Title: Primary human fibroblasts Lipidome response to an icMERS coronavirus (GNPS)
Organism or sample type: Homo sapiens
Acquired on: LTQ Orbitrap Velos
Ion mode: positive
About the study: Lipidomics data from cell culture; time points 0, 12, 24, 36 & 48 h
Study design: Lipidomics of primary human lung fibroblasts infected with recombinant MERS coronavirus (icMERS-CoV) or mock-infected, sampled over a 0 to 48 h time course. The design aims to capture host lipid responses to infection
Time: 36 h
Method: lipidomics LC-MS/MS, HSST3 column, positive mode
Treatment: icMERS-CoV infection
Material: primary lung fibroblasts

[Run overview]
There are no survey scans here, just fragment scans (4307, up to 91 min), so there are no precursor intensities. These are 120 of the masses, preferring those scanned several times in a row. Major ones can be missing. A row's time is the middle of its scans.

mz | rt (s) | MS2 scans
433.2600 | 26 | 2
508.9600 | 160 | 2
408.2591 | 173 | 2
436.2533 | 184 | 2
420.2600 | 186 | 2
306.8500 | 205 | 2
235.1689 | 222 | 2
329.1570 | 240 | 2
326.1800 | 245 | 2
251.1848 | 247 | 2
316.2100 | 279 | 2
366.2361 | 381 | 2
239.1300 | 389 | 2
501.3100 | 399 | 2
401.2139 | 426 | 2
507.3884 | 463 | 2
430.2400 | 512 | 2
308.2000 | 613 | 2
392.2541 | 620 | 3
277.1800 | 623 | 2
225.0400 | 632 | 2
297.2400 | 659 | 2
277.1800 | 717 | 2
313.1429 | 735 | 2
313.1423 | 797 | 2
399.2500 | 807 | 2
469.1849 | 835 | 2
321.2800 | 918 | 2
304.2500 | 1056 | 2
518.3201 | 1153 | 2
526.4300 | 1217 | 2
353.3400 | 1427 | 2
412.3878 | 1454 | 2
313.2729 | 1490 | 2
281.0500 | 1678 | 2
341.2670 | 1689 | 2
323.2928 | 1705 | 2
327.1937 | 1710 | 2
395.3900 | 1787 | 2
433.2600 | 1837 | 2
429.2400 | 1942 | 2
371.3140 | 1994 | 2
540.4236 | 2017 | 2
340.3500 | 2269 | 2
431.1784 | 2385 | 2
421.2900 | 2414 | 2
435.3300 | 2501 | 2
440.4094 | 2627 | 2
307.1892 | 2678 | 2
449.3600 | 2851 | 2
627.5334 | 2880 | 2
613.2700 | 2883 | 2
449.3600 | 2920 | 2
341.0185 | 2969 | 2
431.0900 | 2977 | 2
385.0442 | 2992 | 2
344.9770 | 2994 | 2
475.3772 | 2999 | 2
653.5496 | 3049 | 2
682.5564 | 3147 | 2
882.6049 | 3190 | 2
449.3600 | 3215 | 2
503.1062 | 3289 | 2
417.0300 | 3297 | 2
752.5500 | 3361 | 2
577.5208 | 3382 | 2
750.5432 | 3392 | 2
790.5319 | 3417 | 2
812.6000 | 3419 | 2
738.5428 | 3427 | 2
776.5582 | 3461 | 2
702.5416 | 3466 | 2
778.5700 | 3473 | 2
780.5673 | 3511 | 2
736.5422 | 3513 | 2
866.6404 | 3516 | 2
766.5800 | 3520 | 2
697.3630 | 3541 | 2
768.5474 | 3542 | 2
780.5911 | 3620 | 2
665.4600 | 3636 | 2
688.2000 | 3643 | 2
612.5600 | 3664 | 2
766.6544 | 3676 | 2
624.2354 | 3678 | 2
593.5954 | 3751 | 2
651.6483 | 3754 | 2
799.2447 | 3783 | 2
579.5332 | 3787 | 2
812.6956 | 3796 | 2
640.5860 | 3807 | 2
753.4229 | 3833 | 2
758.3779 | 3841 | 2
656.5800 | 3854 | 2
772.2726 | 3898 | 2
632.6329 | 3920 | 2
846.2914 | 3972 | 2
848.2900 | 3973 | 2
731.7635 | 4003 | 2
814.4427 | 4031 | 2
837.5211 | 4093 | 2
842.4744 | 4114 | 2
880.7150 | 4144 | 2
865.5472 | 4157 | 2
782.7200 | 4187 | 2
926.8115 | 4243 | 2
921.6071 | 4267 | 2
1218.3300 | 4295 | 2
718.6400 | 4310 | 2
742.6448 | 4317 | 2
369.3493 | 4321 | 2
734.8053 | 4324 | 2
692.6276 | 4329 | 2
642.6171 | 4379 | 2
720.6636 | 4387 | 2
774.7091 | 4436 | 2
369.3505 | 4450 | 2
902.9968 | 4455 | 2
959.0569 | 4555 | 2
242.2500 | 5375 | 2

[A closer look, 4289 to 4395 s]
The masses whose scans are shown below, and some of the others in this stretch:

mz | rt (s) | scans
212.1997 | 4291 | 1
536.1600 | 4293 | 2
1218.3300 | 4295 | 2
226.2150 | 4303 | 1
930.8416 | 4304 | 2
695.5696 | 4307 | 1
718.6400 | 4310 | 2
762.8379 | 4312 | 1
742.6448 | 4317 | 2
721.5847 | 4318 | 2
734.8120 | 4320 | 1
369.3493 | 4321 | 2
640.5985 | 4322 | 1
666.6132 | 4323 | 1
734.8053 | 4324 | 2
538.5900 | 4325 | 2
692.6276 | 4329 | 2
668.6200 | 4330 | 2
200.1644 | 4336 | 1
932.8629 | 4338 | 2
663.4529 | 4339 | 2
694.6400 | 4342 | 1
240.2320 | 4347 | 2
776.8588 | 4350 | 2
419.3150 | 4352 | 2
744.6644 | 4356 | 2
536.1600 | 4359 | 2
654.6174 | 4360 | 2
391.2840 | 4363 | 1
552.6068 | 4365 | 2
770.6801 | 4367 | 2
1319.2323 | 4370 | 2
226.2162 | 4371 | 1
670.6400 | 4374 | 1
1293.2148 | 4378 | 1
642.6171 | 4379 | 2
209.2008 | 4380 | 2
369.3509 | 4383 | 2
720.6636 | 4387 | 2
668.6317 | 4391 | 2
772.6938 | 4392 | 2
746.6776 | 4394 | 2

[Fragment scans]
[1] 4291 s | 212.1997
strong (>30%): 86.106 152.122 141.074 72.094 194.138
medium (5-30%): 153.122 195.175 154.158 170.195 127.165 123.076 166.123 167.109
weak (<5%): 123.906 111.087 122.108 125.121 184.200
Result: Small ions: 154.158 C10H20N+.

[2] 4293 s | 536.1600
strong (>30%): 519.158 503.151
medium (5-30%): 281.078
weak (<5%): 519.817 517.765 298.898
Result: Reads as siloxane background ion. A better scan would help confirm this. Estimated probability 0.93.

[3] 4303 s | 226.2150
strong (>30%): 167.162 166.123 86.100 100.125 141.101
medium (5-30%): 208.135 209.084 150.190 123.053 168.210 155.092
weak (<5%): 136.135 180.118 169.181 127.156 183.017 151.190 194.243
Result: Tentative composition C14H28NO+. A better scan would help confirm this. Some main peaks are unassigned, so the spectrum may be mixed.

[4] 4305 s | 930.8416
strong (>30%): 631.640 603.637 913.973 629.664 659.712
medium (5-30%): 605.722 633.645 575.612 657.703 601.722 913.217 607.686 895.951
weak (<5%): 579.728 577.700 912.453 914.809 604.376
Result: Tentative composition C59H112NO6+.

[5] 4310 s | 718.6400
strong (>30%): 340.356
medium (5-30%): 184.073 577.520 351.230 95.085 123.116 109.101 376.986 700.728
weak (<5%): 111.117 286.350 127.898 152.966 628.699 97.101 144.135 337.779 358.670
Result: Small ions: 123.116 C9H15+, 109.101 C8H13+.

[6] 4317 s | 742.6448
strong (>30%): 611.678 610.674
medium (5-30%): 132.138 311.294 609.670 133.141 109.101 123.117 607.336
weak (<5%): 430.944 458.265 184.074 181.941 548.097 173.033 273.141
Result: Tentative composition C51H84NO2+. A better scan would help confirm this. Some main peaks are unassigned, so the spectrum may be mixed.

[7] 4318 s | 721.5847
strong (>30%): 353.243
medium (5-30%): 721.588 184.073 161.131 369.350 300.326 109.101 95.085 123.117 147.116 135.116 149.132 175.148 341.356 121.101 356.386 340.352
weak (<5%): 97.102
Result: Tentatively the lipid CE 22:5 (C49H78O2, [M+Na]+). Estimated probability 0.61.
Annotated peaks:
- 95.085 = C7H11+
- 97.102 = C7H13+
- 109.101 = C8H13+
- 121.101 = C9H13+
- 123.117 = C9H15+
- 135.116 = C10H15+
- 147.116 = C11H15+
- 149.132 = C11H17+
- 161.131 = C12H17+
- 175.148 = C13H19+
- 721.588 = C49H78NaO2+ precursor

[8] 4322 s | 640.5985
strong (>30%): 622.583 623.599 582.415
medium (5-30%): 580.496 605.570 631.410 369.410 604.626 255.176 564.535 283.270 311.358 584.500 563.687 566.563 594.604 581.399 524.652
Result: Tentative composition C43H78NO2+. A better scan would help confirm this.

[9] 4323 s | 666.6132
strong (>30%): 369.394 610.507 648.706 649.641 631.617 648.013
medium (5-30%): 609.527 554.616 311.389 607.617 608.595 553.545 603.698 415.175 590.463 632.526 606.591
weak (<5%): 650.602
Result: Tentative composition C45H80NO2+. A better scan would help confirm this.

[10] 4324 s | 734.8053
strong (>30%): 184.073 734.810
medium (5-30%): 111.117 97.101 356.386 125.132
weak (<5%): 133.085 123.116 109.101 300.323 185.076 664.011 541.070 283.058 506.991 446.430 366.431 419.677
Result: Small ions: 125.132 C9H17+, 111.117 C8H15+, 97.101 C7H13+.

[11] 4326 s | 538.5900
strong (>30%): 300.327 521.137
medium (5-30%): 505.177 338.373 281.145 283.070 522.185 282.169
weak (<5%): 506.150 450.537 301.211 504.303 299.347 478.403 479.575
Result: Tentative composition C36H76NO+.

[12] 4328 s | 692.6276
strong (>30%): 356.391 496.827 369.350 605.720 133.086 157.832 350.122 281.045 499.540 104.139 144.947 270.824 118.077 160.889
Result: Tentative composition C47H82NO2+. A better scan would help confirm this.

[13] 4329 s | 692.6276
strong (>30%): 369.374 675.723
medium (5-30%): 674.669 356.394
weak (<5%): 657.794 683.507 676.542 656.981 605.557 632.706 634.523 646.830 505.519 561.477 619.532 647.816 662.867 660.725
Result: Tentative composition C47H82NO2+. A better scan would help confirm this. Estimated probability 0.69.
Annotated peaks:
- 369.374 = C24H49O2+
Possible structures for C47H78O2 [M+NH4]+ (probability):
- CCCCCC=CCC=CCC=CCCCCC(=O)OC1CCC2(C)C(=CCC3C2CCC2(C)C(C(C)CCC(CC)C(C)C)CCC32)C1 8%
- CCCCCC=CCC=CCC=CCC=CCCCC(=O)OC1CCC2(C)C(CCC3C2CCC2(C)C(C(C)CCCC(C)C)CCC32)C1 6%
- CCC=CCC=CCC=CCCCCCCCCC(=O)OC1CCC2(C)C(=CCC3C2CCC2(C)C(C(C)CCC(C)C(C)C)CCC32)C1 5%
- something else 81%

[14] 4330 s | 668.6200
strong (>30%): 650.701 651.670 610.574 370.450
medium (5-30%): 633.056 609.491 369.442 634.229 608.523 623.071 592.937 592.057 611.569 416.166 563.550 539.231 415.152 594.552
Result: Tentative composition C41H82NO5+. A better scan would help confirm this.

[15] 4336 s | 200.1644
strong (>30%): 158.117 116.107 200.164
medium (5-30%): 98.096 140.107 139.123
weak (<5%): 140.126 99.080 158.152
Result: Ion C11H22NO2+, likely [M+H]+ of C11H21NO2; structure open. Estimated probability 0.74.
Annotated peaks:
- 98.096 = C6H12N+
- 116.107 = C6H14NO+
- 140.107 = C8H14NO+
- 158.117 = C8H16NO2+
- 200.164 = C11H22NO2+ precursor

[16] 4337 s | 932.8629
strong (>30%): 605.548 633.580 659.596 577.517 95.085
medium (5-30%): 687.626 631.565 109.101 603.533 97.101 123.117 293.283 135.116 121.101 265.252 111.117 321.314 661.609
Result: Level 3: TG 56:2 | C59H110O6 | [M+NH4]+.
Annotated peaks:
- 95.085 = C7H11+
- 97.101 = C7H13+
- 109.101 = C8H13+
- 111.117 = C8H15+
- 121.101 = C9H13+
- 123.117 = C9H15+
- 135.116 = C10H15+
- 265.252 = C18H33O+
- 293.283 = C20H37O+
- 321.314 = C22H41O+
- 577.517 = C37H69O4+
- 603.533 = C39H71O4+
- 605.548 = C39H73O4+
- 631.565 = C41H75O4+
- 633.580 = C41H77O4+
- 659.596 = C43H79O4+
- 661.609 = C43H81O4+
- 687.626 = C45H83O4+

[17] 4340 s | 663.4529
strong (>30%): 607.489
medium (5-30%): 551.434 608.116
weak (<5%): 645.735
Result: The ion is C42H64O4P+. A better scan would help confirm this. Some main peaks are unassigned, so the spectrum may be mixed.

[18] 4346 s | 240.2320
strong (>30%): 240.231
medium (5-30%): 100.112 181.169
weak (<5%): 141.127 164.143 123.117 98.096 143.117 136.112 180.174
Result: Tentative composition C15H30NO+. Estimated probability 0.64.
Annotated peaks:
- 100.112 = C6H14N+
- 123.117 = C9H15+
- 141.127 = C9H17O+
- 240.231 = C15H30NO+ precursor

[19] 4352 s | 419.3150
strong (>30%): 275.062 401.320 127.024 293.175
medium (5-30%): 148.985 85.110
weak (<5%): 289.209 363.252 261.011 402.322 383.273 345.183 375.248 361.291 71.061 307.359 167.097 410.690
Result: The ion is C26H43O4+. A better scan would help confirm this. Some main peaks are unassigned, so the spectrum may be mixed.

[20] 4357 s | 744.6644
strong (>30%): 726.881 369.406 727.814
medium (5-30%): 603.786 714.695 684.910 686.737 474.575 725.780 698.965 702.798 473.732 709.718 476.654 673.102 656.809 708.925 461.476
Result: Tentative composition C51H86NO2+.

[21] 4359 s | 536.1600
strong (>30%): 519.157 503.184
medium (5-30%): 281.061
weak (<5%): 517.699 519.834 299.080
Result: Reads as siloxane background ion. A better scan would help confirm this. Estimated probability 0.93.

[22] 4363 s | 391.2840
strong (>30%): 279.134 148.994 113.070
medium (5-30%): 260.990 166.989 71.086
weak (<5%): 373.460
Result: Tentative composition C22H40NaO4+. A better scan would help confirm this. Some main peaks are unassigned, so the spectrum may be mixed.

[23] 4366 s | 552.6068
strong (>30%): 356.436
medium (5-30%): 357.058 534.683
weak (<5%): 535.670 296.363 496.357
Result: The ion is C37H78NO+. A better scan would help confirm this.

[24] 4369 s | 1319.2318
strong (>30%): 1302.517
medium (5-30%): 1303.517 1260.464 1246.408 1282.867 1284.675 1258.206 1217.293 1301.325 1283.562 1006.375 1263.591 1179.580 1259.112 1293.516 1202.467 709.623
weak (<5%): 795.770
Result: Tentative composition C90H160NO4+. Another ion of the same compound would help confirm this. Some main peaks are unassigned, so the spectrum may be mixed.

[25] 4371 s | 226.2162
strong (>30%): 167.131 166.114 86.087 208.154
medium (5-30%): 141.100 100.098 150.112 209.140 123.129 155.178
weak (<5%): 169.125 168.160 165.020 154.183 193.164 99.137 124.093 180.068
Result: Tentative composition C14H28NO+. A better scan would help confirm this. Some main peaks are unassigned, so the spectrum may be mixed.

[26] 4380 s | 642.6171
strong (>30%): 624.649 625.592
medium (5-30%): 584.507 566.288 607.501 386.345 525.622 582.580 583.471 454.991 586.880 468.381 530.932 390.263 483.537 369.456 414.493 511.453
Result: Tentative composition C43H80NO2+. A better scan would help confirm this.

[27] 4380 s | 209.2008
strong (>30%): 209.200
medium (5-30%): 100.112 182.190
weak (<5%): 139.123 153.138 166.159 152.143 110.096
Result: Ion C13H25N2+, likely [M+H]+ of C13H24N2; structure open. Estimated probability 0.82.
Annotated peaks:
- 100.112 = C6H14N+
- 110.096 = C7H12N+
- 139.123 = C8H15N2+
- 152.143 = C10H18N+
- 153.138 = C9H17N2+
- 166.159 = C11H20N+
- 182.190 = C12H24N+
- 209.200 = C13H25N2+ precursor

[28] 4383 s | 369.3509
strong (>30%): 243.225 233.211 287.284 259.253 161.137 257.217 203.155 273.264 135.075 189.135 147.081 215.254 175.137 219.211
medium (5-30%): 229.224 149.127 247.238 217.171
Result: The ion is C27H45+. A better scan would help confirm this. Some main peaks are unassigned, so the spectrum may be mixed.

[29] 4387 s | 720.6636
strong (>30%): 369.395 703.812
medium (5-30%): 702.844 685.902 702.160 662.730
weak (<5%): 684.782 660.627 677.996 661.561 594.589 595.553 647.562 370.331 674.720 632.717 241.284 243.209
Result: Tentative composition C49H86NO2+. A better scan would help confirm this. Estimated probability 0.71.

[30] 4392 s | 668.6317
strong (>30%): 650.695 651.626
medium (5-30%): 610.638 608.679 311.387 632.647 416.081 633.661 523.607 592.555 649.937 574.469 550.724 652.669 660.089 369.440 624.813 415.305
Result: Tentative composition C45H82NO2+. A better scan would help confirm this.

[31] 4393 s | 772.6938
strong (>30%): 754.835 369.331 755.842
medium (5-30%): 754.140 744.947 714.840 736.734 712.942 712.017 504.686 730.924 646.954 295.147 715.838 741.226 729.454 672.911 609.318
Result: Tentative composition C53H90NO2+. A better scan would help confirm this.

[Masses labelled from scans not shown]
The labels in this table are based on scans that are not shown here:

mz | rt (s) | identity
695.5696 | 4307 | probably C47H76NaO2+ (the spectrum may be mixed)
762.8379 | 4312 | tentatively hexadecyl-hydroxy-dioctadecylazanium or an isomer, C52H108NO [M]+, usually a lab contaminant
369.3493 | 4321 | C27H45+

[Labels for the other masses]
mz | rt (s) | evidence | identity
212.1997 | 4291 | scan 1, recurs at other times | unassigned (perhaps background, or a peak's tail)
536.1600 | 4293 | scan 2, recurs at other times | probably a siloxane background ion (perhaps background, or a peak's tail)
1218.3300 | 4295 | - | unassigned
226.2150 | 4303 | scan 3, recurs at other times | tentatively C14H28NO+ (the spectrum may be mixed) (perhaps background, or a peak's tail)
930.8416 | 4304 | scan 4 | tentatively C59H112NO6+
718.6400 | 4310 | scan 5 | unassigned
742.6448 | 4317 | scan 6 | tentatively C51H84NO2+ (the spectrum may be mixed)
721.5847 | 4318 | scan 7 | tentatively CE 22:5, C49H78O2 [M+Na]+
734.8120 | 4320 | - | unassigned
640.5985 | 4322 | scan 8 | tentatively C43H78NO2+
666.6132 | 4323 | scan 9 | tentatively C45H80NO2+
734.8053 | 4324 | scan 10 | unassigned
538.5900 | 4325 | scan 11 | tentatively C36H76NO+
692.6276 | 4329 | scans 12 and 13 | tentatively C47H82NO2+
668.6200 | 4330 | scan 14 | tentatively C41H82NO5+
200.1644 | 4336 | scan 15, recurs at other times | probably C11H21NO2 [M+H]+ (perhaps background, or a peak's tail)
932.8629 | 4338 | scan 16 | TG 56:2, C59H110O6 [M+NH4]+
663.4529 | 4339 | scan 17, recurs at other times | probably C42H64O4P+ (the spectrum may be mixed) (perhaps background, or a peak's tail)
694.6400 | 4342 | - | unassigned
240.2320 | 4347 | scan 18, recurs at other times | tentatively C15H30NO+ (perhaps background, or a peak's tail)
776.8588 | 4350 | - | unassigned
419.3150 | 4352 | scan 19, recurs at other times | probably C26H43O4+ (the spectrum may be mixed) (perhaps background, or a peak's tail)
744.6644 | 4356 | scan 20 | tentatively C51H86NO2+
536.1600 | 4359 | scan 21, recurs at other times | probably a siloxane background ion (perhaps background, or a peak's tail)
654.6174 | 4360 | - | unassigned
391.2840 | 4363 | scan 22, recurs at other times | tentatively C22H40NaO4+ (the spectrum may be mixed) (perhaps background, or a peak's tail)
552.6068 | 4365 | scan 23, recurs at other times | probably C37H78NO+ (perhaps background, or a peak's tail)
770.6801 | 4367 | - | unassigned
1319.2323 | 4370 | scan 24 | tentatively C90H160NO4+ (the spectrum may be mixed)
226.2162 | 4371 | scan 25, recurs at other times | tentatively C14H28NO+ (the spectrum may be mixed) (perhaps background, or a peak's tail)
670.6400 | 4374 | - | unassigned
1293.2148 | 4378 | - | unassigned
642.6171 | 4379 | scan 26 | tentatively C43H80NO2+
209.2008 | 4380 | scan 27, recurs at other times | probably C13H24N2 [M+H]+ (perhaps background, or a peak's tail)
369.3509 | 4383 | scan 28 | probably C27H45+ (the spectrum may be mixed)
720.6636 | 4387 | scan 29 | tentatively C49H86NO2+
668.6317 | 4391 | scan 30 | tentatively C45H82NO2+
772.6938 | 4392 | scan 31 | tentatively C53H90NO2+
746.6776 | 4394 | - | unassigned